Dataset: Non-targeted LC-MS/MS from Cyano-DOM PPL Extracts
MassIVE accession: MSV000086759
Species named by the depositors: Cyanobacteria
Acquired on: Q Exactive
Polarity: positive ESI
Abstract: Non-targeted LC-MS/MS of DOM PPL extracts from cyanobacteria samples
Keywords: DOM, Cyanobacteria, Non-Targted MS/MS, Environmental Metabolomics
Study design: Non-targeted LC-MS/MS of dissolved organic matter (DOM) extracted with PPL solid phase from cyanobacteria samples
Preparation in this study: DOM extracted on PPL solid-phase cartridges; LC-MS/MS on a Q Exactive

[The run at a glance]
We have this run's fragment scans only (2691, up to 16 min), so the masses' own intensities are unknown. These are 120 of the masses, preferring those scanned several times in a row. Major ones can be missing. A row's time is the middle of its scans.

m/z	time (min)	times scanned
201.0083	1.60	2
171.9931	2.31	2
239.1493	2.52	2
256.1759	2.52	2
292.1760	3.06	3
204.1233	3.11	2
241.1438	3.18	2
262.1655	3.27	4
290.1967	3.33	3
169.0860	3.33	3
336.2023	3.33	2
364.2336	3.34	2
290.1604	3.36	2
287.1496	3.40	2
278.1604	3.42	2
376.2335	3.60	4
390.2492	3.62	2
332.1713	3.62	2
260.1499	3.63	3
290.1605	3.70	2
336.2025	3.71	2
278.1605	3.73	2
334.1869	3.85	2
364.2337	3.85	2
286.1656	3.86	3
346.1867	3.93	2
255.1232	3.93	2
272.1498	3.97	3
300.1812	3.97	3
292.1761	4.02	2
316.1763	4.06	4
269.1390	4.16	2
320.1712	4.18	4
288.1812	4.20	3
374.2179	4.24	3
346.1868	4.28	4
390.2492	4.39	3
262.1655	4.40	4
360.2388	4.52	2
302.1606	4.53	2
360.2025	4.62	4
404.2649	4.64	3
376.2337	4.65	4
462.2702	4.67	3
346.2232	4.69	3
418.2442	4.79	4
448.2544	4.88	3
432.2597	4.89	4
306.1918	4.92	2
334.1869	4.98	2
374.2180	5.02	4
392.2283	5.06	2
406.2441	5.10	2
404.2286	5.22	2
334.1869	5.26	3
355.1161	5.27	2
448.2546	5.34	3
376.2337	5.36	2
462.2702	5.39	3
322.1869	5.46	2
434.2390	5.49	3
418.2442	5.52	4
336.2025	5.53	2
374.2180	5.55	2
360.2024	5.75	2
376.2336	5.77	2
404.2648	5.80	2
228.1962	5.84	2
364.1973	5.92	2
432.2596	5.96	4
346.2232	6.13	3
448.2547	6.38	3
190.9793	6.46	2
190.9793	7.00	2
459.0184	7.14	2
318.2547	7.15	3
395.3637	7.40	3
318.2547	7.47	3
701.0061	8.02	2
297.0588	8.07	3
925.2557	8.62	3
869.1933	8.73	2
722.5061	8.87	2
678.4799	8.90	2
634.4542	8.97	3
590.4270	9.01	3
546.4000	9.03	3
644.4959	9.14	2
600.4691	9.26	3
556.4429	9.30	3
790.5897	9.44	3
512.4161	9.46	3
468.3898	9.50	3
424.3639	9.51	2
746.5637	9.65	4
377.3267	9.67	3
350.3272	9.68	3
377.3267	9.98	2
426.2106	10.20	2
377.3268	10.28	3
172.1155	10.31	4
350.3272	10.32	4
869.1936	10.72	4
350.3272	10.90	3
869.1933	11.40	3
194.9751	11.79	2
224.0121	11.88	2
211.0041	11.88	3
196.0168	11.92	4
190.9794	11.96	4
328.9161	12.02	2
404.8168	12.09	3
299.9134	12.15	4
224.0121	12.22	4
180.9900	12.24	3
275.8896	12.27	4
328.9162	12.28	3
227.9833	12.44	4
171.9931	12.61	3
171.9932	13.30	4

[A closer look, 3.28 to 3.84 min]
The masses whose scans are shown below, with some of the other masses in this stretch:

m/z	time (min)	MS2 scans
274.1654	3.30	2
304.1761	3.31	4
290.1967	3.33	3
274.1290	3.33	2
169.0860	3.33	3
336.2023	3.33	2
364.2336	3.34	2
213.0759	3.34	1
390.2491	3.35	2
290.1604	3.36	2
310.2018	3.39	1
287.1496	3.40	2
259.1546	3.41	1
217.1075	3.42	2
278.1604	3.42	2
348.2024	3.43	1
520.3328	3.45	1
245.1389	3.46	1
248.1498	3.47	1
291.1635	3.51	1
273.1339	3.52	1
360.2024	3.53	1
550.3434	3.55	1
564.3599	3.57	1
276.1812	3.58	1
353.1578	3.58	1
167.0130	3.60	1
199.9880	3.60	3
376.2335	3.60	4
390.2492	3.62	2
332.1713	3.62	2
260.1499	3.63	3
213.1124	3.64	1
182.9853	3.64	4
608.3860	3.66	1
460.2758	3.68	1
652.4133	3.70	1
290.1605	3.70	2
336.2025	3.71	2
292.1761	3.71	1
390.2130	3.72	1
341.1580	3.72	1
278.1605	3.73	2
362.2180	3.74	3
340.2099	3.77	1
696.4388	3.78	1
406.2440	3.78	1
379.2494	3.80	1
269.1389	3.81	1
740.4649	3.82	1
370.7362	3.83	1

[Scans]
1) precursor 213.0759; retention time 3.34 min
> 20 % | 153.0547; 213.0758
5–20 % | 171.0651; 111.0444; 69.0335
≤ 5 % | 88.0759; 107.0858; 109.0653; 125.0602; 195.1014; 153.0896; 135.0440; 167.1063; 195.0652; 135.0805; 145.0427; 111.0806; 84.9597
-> C10H13O5+; most likely C10H12O5 as [M+H]+. No structure assigned.
Peaks:
- m/z 213.0758 C10H13O5+ (precursor)
- m/z 171.0651 C8H11O4+
- m/z 153.0547 C8H9O3+
- m/z 125.0602 C7H9O2+
- m/z 111.0444 C6H7O2+
- m/z 109.0653 C7H9O+
- m/z 107.0858 C8H11+
- m/z 69.0335 C4H5O+
Structure candidates for C10H12O5 [M+H]+, most likely first:
- Asperlin, CC(=O)OC1C=CC(=O)OC1C1OC1C 0.36
- (5-oxo-4,10-dioxatricyclo[5.2.1.02,6]decan-8-yl) acetate, CC(=O)OC1CC2OC1C1C(=O)OCC21 0.04
- CC(=O)OC1CC2OC(=O)CC2C1C=O 0.03
- other 0.57

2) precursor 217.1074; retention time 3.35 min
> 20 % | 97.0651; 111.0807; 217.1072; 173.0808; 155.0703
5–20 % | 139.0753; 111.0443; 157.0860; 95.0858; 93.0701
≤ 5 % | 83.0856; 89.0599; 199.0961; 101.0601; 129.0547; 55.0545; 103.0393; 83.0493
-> Ion formula C10H17O5+; adduct and structure open.
Peaks:
- m/z 217.1072 C10H17O5+ (precursor)
- m/z 199.0961 C10H15O4+
- m/z 173.0808 C8H13O4+
- m/z 157.0860 C8H13O3+
- m/z 155.0703 C8H11O3+
- m/z 139.0753 C8H11O2+
- m/z 111.0807 C7H11O+
- m/z 111.0443 C6H7O2+
- m/z 97.0651 C6H9O+
- m/z 95.0858 C7H11+
- m/z 93.0701 C7H9+
- m/z 89.0599 C4H9O2+
- m/z 83.0856 C6H11+

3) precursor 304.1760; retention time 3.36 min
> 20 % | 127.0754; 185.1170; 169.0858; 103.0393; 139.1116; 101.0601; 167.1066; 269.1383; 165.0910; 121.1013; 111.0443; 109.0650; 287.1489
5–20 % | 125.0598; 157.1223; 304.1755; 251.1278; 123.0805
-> C14H26NO6+; most likely C14H22O6 as [M+NH4]+. No structure assigned.
Peaks:
- m/z 304.1755 C14H26NO6+ (precursor)
- m/z 287.1489 C14H23O6+
- m/z 269.1383 C14H21O5+
- m/z 251.1278 C14H19O4+
- m/z 185.1170 C10H17O3+
- m/z 169.0858 C9H13O3+
- m/z 167.1066 C10H15O2+
- m/z 165.0910 C10H13O2+
- m/z 157.1223 C9H17O2+
- m/z 139.1116 C9H15O+
- m/z 127.0754 C7H11O2+
- m/z 125.0598 C7H9O2+
- m/z 123.0805 C8H11O+
- m/z 121.1013 C9H13+
- m/z 111.0443 C6H7O2+
- m/z 109.0650 C7H9O+
- m/z 103.0393 C4H7O3+
- m/z 101.0601 C5H9O2+

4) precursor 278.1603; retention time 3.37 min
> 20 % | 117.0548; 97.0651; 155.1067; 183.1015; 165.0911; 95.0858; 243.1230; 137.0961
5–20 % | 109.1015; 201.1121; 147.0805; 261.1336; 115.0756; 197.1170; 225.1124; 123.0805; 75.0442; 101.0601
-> C12H24NO6+; most likely C12H20O6 as [M+NH4]+. No structure assigned.
Peaks:
- m/z 261.1336 C12H21O6+
- m/z 243.1230 C12H19O5+
- m/z 225.1124 C12H17O4+
- m/z 201.1121 C10H17O4+
- m/z 197.1170 C11H17O3+
- m/z 183.1015 C10H15O3+
- m/z 165.0911 C10H13O2+
- m/z 155.1067 C9H15O2+
- m/z 147.0805 C10H11O+
- m/z 137.0961 C9H13O+
- m/z 123.0805 C8H11O+
- m/z 117.0548 C5H9O3+
- m/z 115.0756 C6H11O2+
- m/z 109.1015 C8H13+
- m/z 101.0601 C5H9O2+
- m/z 97.0651 C6H9O+
- m/z 95.0858 C7H11+
- m/z 75.0442 C3H7O2+

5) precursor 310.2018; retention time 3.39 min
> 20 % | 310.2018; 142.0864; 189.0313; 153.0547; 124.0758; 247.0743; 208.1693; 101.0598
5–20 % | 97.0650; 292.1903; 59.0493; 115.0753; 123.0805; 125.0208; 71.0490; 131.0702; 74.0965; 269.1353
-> Ion formula C17H28NO4+; adduct and structure open.
Peaks:
- m/z 310.2018 C17H28NO4+ (precursor)
- m/z 292.1903 C17H26NO3+
- m/z 208.1693 C13H22NO+
- m/z 153.0547 C8H9O3+
- m/z 142.0864 C7H12NO2+
- m/z 131.0702 C6H11O3+
- m/z 124.0758 C7H10NO+
- m/z 123.0805 C8H11O+
- m/z 115.0753 C6H11O2+
- m/z 101.0598 C5H9O2+
- m/z 97.0650 C6H9O+
- m/z 74.0965 C4H12N+
- m/z 71.0490 C4H7O+
- m/z 59.0493 C3H7O+

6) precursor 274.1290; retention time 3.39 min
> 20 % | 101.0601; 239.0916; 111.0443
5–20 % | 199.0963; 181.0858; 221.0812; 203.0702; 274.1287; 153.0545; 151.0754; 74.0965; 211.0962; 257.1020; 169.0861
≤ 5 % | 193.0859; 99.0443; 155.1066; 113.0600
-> Ion formula C12H20NO6+; adduct and structure open.
Peaks:
- m/z 274.1287 C12H20NO6+ (precursor)
- m/z 257.1020 C12H17O6+
- m/z 239.0916 C12H15O5+
- m/z 221.0812 C12H13O4+
- m/z 211.0962 C11H15O4+
- m/z 203.0702 C12H11O3+
- m/z 199.0963 C10H15O4+
- m/z 193.0859 C11H13O3+
- m/z 181.0858 C10H13O3+
- m/z 169.0861 C9H13O3+
- m/z 153.0545 C8H9O3+
- m/z 151.0754 C9H11O2+
- m/z 111.0443 C6H7O2+
- m/z 101.0601 C5H9O2+
- m/z 99.0443 C5H7O2+

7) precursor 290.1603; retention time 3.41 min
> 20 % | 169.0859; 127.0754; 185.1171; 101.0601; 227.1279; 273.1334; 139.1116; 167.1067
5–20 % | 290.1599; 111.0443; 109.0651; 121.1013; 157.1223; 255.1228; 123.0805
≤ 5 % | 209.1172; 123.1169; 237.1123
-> Ion formula C13H24NO6+; adduct and structure open.
Peaks:
- m/z 290.1599 C13H24NO6+ (precursor)
- m/z 273.1334 C13H21O6+
- m/z 255.1228 C13H19O5+
- m/z 227.1279 C12H19O4+
- m/z 209.1172 C12H17O3+
- m/z 185.1171 C10H17O3+
- m/z 169.0859 C9H13O3+
- m/z 167.1067 C10H15O2+
- m/z 157.1223 C9H17O2+
- m/z 139.1116 C9H15O+
- m/z 127.0754 C7H11O2+
- m/z 123.1169 C9H15+
- m/z 123.0805 C8H11O+
- m/z 121.1013 C9H13+
- m/z 111.0443 C6H7O2+
- m/z 109.0651 C7H9O+
- m/z 101.0601 C5H9O2+

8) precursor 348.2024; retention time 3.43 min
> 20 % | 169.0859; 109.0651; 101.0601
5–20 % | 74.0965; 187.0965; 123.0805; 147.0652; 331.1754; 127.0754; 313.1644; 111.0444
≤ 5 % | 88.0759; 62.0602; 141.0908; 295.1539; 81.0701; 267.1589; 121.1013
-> Ion formula C16H30NO7+; adduct and structure open.
Peaks:
- m/z 331.1754 C16H27O7+
- m/z 313.1644 C16H25O6+
- m/z 187.0965 C9H15O4+
- m/z 169.0859 C9H13O3+
- m/z 147.0652 C6H11O4+
- m/z 141.0908 C8H13O2+
- m/z 127.0754 C7H11O2+
- m/z 123.0805 C8H11O+
- m/z 111.0444 C6H7O2+
- m/z 109.0651 C7H9O+
- m/z 101.0601 C5H9O2+

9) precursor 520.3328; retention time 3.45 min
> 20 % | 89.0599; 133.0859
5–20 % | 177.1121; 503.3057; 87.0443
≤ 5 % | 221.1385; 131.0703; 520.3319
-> Level 2: undecaethylene glycol | C22H46O12 | [M+NH4]+ | OCCOCCOCCOCCOCCOCCOCCOCCOCCOCCOCCO Isomers are not excluded.
Peaks:
- m/z 520.3319 C22H50NO12+ (precursor)
- m/z 503.3057 C22H47O12+
- m/z 221.1385 C10H21O5+ (*CCOCCOCCOCCOCCO)
- m/z 177.1121 C8H17O4+ (*CCOCCOCCOCCO)
- m/z 131.0703 C6H11O3+
- m/z 89.0599 C4H9O2+ (*CCOCCO)
- m/z 87.0443 C4H7O2+

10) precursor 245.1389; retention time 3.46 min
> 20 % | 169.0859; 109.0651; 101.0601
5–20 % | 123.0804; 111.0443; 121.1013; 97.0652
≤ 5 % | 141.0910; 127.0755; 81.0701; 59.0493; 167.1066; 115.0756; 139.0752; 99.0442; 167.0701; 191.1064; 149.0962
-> Ion formula C12H21O5+; adduct and structure open.
Peaks:
- m/z 169.0859 C9H13O3+
- m/z 141.0910 C8H13O2+
- m/z 127.0755 C7H11O2+
- m/z 123.0804 C8H11O+
- m/z 121.1013 C9H13+
- m/z 111.0443 C6H7O2+
- m/z 109.0651 C7H9O+
- m/z 101.0601 C5H9O2+
- m/z 97.0652 C6H9O+
- m/z 81.0701 C6H9+
- m/z 59.0493 C3H7O+

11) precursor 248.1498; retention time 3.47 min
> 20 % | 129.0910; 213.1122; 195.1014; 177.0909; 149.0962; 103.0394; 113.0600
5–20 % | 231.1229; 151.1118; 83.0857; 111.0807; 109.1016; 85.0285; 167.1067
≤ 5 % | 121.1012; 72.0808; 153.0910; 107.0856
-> Ion formula C11H22NO5+; adduct and structure open.
Peaks:
- m/z 231.1229 C11H19O5+
- m/z 213.1122 C11H17O4+
- m/z 195.1014 C11H15O3+
- m/z 177.0909 C11H13O2+
- m/z 167.1067 C10H15O2+
- m/z 151.1118 C10H15O+
- m/z 149.0962 C10H13O+
- m/z 129.0910 C7H13O2+
- m/z 121.1012 C9H13+
- m/z 113.0600 C6H9O2+
- m/z 111.0807 C7H11O+
- m/z 109.1016 C8H13+
- m/z 103.0394 C4H7O3+
- m/z 85.0285 C4H5O2+
- m/z 83.0857 C6H11+

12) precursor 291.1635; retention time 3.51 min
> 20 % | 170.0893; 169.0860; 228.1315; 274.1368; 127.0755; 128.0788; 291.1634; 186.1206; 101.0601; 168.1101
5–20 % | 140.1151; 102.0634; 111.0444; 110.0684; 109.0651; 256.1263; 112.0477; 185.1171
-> Ion formula C13H24NO6+; adduct and structure open. What was isolated is the M+1 isotope of that ion.

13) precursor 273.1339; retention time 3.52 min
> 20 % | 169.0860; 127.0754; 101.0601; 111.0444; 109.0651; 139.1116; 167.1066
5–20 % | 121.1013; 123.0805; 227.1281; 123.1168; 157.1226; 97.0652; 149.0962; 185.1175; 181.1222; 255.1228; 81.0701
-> C13H21O6+; most likely C13H20O6 as [M+H]+. No structure assigned.
Peaks:
- m/z 255.1228 C13H19O5+
- m/z 227.1281 C12H19O4+
- m/z 185.1175 C10H17O3+
- m/z 181.1222 C11H17O2+
- m/z 169.0860 C9H13O3+
- m/z 167.1066 C10H15O2+
- m/z 157.1226 C9H17O2+
- m/z 149.0962 C10H13O+
- m/z 139.1116 C9H15O+
- m/z 127.0754 C7H11O2+
- m/z 123.1168 C9H15+
- m/z 123.0805 C8H11O+
- m/z 121.1013 C9H13+
- m/z 111.0444 C6H7O2+
- m/z 109.0651 C7H9O+
- m/z 101.0601 C5H9O2+
- m/z 97.0652 C6H9O+
- m/z 81.0701 C6H9+

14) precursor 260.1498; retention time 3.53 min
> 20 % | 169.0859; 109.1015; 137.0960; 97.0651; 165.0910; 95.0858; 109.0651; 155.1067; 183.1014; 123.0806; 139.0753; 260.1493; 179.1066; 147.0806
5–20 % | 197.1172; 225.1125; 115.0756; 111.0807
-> Ion formula C12H22NO5+; adduct and structure open.
Peaks:
- m/z 260.1493 C12H22NO5+ (precursor)
- m/z 225.1125 C12H17O4+
- m/z 197.1172 C11H17O3+
- m/z 183.1014 C10H15O3+
- m/z 179.1066 C11H15O2+
- m/z 169.0859 C9H13O3+
- m/z 165.0910 C10H13O2+
- m/z 155.1067 C9H15O2+
- m/z 147.0806 C10H11O+
- m/z 139.0753 C8H11O2+
- m/z 137.0960 C9H13O+
- m/z 123.0806 C8H11O+
- m/z 115.0756 C6H11O2+
- m/z 111.0807 C7H11O+
- m/z 109.1015 C8H13+
- m/z 109.0651 C7H9O+
- m/z 97.0651 C6H9O+
- m/z 95.0858 C7H11+

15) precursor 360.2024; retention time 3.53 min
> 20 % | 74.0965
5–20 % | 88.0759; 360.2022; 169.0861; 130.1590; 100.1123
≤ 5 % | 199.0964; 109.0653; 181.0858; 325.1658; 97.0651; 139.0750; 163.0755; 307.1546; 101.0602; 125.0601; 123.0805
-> Tentative composition C17H30NO7+.
Peaks:
- m/z 360.2022 C17H30NO7+ (precursor)
- m/z 199.0964 C10H15O4+
- m/z 169.0861 C9H13O3+
- m/z 130.1590 C8H20N+
- m/z 100.1123 C6H14N+
- m/z 88.0759 C4H10NO+
- m/z 74.0965 C4H12N+

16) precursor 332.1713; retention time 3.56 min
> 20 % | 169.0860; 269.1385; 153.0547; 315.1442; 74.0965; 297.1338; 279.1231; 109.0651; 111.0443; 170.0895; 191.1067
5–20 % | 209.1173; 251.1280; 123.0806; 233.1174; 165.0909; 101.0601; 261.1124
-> Ion formula C15H26NO7+; adduct and structure open.
Peaks:
- m/z 315.1442 C15H23O7+
- m/z 297.1338 C15H21O6+
- m/z 279.1231 C15H19O5+
- m/z 269.1385 C14H21O5+
- m/z 261.1124 C15H17O4+
- m/z 251.1280 C14H19O4+
- m/z 233.1174 C14H17O3+
- m/z 209.1173 C12H17O3+
- m/z 191.1067 C12H15O2+
- m/z 169.0860 C9H13O3+
- m/z 165.0909 C10H13O2+
- m/z 153.0547 C8H9O3+
- m/z 123.0806 C8H11O+
- m/z 111.0443 C6H7O2+
- m/z 109.0651 C7H9O+
- m/z 101.0601 C5H9O2+

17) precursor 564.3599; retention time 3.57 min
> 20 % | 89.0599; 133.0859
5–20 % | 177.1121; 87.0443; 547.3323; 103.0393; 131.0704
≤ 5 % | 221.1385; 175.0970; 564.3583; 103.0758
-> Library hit: dodecaethylene glycol; C24H50O13; [M+NH4]+; OCCOCCOCCOCCOCCOCCOCCOCCOCCOCCOCCOCCO.
Peaks:
- m/z 564.3583 C24H54NO13+ (precursor)
- m/z 547.3323 C24H51O13+
- m/z 221.1385 C10H21O5+ (*CCOCCOCCOCCOCCO)
- m/z 177.1121 C8H17O4+ (*CCOCCOCCOCCO)
- m/z 175.0970 C8H15O4+
- m/z 131.0704 C6H11O3+
- m/z 89.0599 C4H9O2+ (*CCOCCO)
- m/z 87.0443 C4H7O2+

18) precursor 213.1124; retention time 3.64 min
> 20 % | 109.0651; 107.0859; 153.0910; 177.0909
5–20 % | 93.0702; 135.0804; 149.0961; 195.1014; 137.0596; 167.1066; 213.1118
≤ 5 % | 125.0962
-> Ion formula C11H17O4+; adduct and structure open.
Peaks:
- m/z 213.1118 C11H17O4+ (precursor)
- m/z 195.1014 C11H15O3+
- m/z 177.0909 C11H13O2+
- m/z 167.1066 C10H15O2+
- m/z 153.0910 C9H13O2+
- m/z 149.0961 C10H13O+
- m/z 137.0596 C8H9O2+
- m/z 135.0804 C9H11O+
- m/z 125.0962 C8H13O+
- m/z 109.0651 C7H9O+
- m/z 107.0859 C8H11+
- m/z 93.0702 C7H9+

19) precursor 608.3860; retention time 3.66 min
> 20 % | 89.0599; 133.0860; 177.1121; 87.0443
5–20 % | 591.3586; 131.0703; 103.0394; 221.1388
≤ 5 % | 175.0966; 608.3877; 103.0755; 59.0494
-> Formula C26H54O14, ion [M+NH4]+. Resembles HO-PEG13-OH (O(CCO)CCOCCOCCOCCOCCOCCOCCOCCOCCOCCOCCOCCO) but not peak for peak; possibly an isomer.
Peaks:
- m/z 608.3877 C26H58NO14+ (precursor)
- m/z 221.1388 C10H21O5+
- m/z 177.1121 C8H17O4+
- m/z 89.0599 C4H9O2+
- m/z 87.0443 C4H7O2+

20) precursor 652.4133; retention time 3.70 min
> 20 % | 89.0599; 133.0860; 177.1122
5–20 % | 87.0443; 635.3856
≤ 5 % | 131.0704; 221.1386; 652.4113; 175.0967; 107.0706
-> Tentative: HO-PEG14-OH (C28H58O15, [M+NH4]+), C(COCCOCCOCCO)OCCOCCOCCOCCOCCOCCOCCOCCOCCOCCO, or a close isomer.
Peaks:
- m/z 652.4113 C28H62NO15+ (precursor)
- m/z 635.3856 C28H59O15+
- m/z 221.1386 C10H21O5+
- m/z 177.1122 C8H17O4+
- m/z 175.0967 C8H15O4+
- m/z 131.0704 C6H11O3+
- m/z 89.0599 C4H9O2+
- m/z 87.0443 C4H7O2+

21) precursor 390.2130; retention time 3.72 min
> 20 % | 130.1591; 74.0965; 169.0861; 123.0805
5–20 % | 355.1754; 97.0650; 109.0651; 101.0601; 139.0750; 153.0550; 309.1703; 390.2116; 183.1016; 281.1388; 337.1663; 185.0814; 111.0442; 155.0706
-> Tentative composition C18H32NO8+.
Peaks:
- m/z 390.2116 C18H32NO8+ (precursor)
- m/z 355.1754 C18H27O7+
- m/z 337.1663 C18H25O6+
- m/z 309.1703 C17H25O5+
- m/z 281.1388 C15H21O5+
- m/z 185.0814 C9H13O4+
- m/z 183.1016 C10H15O3+
- m/z 169.0861 C9H13O3+
- m/z 155.0706 C8H11O3+
- m/z 153.0550 C8H9O3+
- m/z 139.0750 C8H11O2+
- m/z 130.1591 C8H20N+
- m/z 123.0805 C8H11O+
- m/z 111.0442 C6H7O2+
- m/z 109.0651 C7H9O+
- m/z 101.0601 C5H9O2+
- m/z 97.0650 C6H9O+
- m/z 74.0965 C4H12N+

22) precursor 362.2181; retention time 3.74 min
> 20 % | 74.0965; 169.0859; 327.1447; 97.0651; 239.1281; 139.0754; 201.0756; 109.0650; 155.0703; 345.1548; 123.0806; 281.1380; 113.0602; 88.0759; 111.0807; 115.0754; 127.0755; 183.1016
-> Ion formula C17H32NO7+; adduct and structure open. This scan alone may not settle the call.
Peaks:
- m/z 281.1380 C15H21O5+
- m/z 201.0756 C9H13O5+
- m/z 183.1016 C10H15O3+
- m/z 169.0859 C9H13O3+
- m/z 155.0703 C8H11O3+
- m/z 139.0754 C8H11O2+
- m/z 127.0755 C7H11O2+
- m/z 123.0806 C8H11O+
- m/z 115.0754 C6H11O2+
- m/z 113.0602 C6H9O2+
- m/z 111.0807 C7H11O+
- m/z 109.0650 C7H9O+
- m/z 97.0651 C6H9O+

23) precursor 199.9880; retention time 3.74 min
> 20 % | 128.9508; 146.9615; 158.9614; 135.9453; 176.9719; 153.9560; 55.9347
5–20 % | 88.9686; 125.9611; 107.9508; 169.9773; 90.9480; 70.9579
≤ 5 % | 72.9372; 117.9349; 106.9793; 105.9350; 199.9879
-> Likely inorganic or metal-containing ion.

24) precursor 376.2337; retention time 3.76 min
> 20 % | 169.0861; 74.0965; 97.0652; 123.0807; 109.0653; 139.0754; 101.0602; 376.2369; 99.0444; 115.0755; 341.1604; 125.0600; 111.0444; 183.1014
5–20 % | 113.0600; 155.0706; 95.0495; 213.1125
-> Tentative composition C18H34NO7+.
Peaks:
- m/z 376.2369 C18H34NO7+ (precursor)
- m/z 213.1125 C11H17O4+
- m/z 183.1014 C10H15O3+
- m/z 169.0861 C9H13O3+
- m/z 155.0706 C8H11O3+
- m/z 139.0754 C8H11O2+
- m/z 125.0600 C7H9O2+
- m/z 123.0807 C8H11O+
- m/z 115.0755 C6H11O2+
- m/z 113.0600 C6H9O2+
- m/z 111.0444 C6H7O2+
- m/z 109.0653 C7H9O+
- m/z 101.0602 C5H9O2+
- m/z 99.0444 C5H7O2+
- m/z 97.0652 C6H9O+
- m/z 95.0495 C6H7O+

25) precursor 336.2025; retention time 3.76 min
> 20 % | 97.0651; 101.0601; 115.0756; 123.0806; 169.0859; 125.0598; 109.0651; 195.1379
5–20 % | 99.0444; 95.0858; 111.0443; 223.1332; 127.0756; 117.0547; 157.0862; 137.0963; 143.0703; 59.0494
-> C15H30NO7+; most likely C15H26O7 as [M+NH4]+. No structure assigned.
Peaks:
- m/z 223.1332 C13H19O3+
- m/z 195.1379 C12H19O2+
- m/z 169.0859 C9H13O3+
- m/z 157.0862 C8H13O3+
- m/z 143.0703 C7H11O3+
- m/z 137.0963 C9H13O+
- m/z 127.0756 C7H11O2+
- m/z 125.0598 C7H9O2+
- m/z 123.0806 C8H11O+
- m/z 117.0547 C5H9O3+
- m/z 115.0756 C6H11O2+
- m/z 111.0443 C6H7O2+
- m/z 109.0651 C7H9O+
- m/z 101.0601 C5H9O2+
- m/z 99.0444 C5H7O2+
- m/z 97.0651 C6H9O+
- m/z 95.0858 C7H11+
- m/z 59.0494 C3H7O+

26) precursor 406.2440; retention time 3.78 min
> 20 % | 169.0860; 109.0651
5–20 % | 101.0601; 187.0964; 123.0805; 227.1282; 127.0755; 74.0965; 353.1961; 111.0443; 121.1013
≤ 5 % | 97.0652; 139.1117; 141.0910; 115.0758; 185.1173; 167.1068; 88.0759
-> C19H36NO8+; most likely C19H32O8 as [M+NH4]+. No structure assigned.
Peaks:
- m/z 353.1961 C19H29O6+
- m/z 227.1282 C12H19O4+
- m/z 187.0964 C9H15O4+
- m/z 169.0860 C9H13O3+
- m/z 139.1117 C9H15O+
- m/z 127.0755 C7H11O2+
- m/z 123.0805 C8H11O+
- m/z 121.1013 C9H13+
- m/z 111.0443 C6H7O2+
- m/z 109.0651 C7H9O+
- m/z 101.0601 C5H9O2+
- m/z 97.0652 C6H9O+

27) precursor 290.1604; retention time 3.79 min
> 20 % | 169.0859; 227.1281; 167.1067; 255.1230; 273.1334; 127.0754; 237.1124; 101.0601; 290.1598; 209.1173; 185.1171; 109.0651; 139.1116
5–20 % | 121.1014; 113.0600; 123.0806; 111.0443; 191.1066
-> Ion formula C13H24NO6+; adduct and structure open.
Peaks:
- m/z 290.1598 C13H24NO6+ (precursor)
- m/z 273.1334 C13H21O6+
- m/z 255.1230 C13H19O5+
- m/z 237.1124 C13H17O4+
- m/z 227.1281 C12H19O4+
- m/z 209.1173 C12H17O3+
- m/z 191.1066 C12H15O2+
- m/z 185.1171 C10H17O3+
- m/z 169.0859 C9H13O3+
- m/z 167.1067 C10H15O2+
- m/z 139.1116 C9H15O+
- m/z 127.0754 C7H11O2+
- m/z 123.0806 C8H11O+
- m/z 121.1014 C9H13+
- m/z 113.0600 C6H9O2+
- m/z 111.0443 C6H7O2+
- m/z 109.0651 C7H9O+
- m/z 101.0601 C5H9O2+

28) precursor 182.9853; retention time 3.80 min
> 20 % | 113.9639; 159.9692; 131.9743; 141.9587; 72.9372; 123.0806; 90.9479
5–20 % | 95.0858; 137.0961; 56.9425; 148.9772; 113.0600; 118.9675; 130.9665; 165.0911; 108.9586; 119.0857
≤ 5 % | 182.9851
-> Likely inorganic or metal-containing ion.

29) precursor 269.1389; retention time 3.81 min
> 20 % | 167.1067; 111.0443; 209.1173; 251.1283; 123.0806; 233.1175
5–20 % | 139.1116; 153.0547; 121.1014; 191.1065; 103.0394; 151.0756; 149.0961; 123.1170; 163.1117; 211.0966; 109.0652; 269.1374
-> Ion formula C14H21O5+; adduct and structure open. This ion alone may not settle the call.
Peaks:
- m/z 269.1374 C14H21O5+ (precursor)
- m/z 251.1283 C14H19O4+
- m/z 233.1175 C14H17O3+
- m/z 211.0966 C11H15O4+
- m/z 209.1173 C12H17O3+
- m/z 191.1065 C12H15O2+
- m/z 167.1067 C10H15O2+
- m/z 163.1117 C11H15O+
- m/z 153.0547 C8H9O3+
- m/z 151.0756 C9H11O2+
- m/z 149.0961 C10H13O+
- m/z 139.1116 C9H15O+
- m/z 123.1170 C9H15+
- m/z 123.0806 C8H11O+
- m/z 121.1014 C9H13+
- m/z 111.0443 C6H7O2+
- m/z 109.0652 C7H9O+
- m/z 103.0394 C4H7O3+

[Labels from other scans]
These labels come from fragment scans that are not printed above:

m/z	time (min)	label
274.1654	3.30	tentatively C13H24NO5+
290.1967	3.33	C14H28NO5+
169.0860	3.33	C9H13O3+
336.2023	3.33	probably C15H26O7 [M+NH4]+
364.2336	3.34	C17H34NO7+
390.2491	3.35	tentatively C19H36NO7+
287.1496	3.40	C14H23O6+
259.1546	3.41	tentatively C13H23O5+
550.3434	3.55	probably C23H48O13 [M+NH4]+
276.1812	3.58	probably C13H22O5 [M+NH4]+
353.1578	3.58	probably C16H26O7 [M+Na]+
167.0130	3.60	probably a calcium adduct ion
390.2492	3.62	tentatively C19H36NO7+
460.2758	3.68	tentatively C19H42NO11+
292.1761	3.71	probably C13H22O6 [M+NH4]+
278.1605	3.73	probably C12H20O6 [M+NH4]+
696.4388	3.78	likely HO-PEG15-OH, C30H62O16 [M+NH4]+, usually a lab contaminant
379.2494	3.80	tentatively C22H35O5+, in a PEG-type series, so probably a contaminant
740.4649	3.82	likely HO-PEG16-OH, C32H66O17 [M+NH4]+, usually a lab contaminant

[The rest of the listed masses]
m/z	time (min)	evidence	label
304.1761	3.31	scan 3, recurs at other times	probably C14H22O6 [M+NH4]+ (perhaps background, or a peak's tail)
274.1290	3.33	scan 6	C12H20NO6+
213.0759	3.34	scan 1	probably C10H12O5 [M+H]+
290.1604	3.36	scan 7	C13H24NO6+
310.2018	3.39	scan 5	C17H28NO4+
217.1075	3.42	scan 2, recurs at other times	C10H17O5+ (perhaps background, or a peak's tail)
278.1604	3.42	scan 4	probably C12H20O6 [M+NH4]+
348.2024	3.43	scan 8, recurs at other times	C16H30NO7+ (perhaps background, or a peak's tail)
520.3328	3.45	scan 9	putatively undecaethylene glycol, C22H46O12 [M+NH4]+, usually a lab contaminant
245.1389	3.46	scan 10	C12H21O5+
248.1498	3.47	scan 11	C11H22NO5+
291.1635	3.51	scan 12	perhaps an isotope peak of C13H24NO6+
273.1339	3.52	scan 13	probably C13H20O6 [M+H]+
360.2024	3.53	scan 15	tentatively C17H30NO7+, in a PEG-type series, so probably a contaminant
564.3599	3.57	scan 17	putatively dodecaethylene glycol, C24H50O13 [M+NH4]+, usually a lab contaminant
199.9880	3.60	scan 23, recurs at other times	probably an inorganic or metal-containing ion (perhaps background, or a peak's tail)
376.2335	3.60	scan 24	tentatively C18H34NO7+
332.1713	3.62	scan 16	C15H26NO7+
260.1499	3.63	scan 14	C12H22NO5+
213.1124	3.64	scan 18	C11H17O4+
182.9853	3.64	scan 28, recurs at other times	probably an inorganic or metal-containing ion (perhaps background, or a peak's tail)
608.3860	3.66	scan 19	tentatively HO-PEG13-OH or an isomer, C26H54O14 [M+NH4]+, usually a lab contaminant
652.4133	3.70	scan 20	tentatively HO-PEG14-OH or an isomer, C28H58O15 [M+NH4]+, usually a lab contaminant
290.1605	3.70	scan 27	C13H24NO6+
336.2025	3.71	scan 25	probably C15H26O7 [M+NH4]+
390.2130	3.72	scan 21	tentatively C18H32NO8+
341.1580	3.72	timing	probably [M+Na]+ of the molecule that gives 336.2025 (C15H26O7)
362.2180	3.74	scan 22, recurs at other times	probably C17H32NO7+ (perhaps background, or a peak's tail)
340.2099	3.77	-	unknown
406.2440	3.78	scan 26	probably C19H32O8 [M+NH4]+
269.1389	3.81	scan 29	probably C14H21O5+
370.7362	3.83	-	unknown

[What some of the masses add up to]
- At 3.71 min, 2 masses probably come from one molecule, C15H26O7: 336.2025 [M+NH4]+ and 341.1580 [M+Na]+.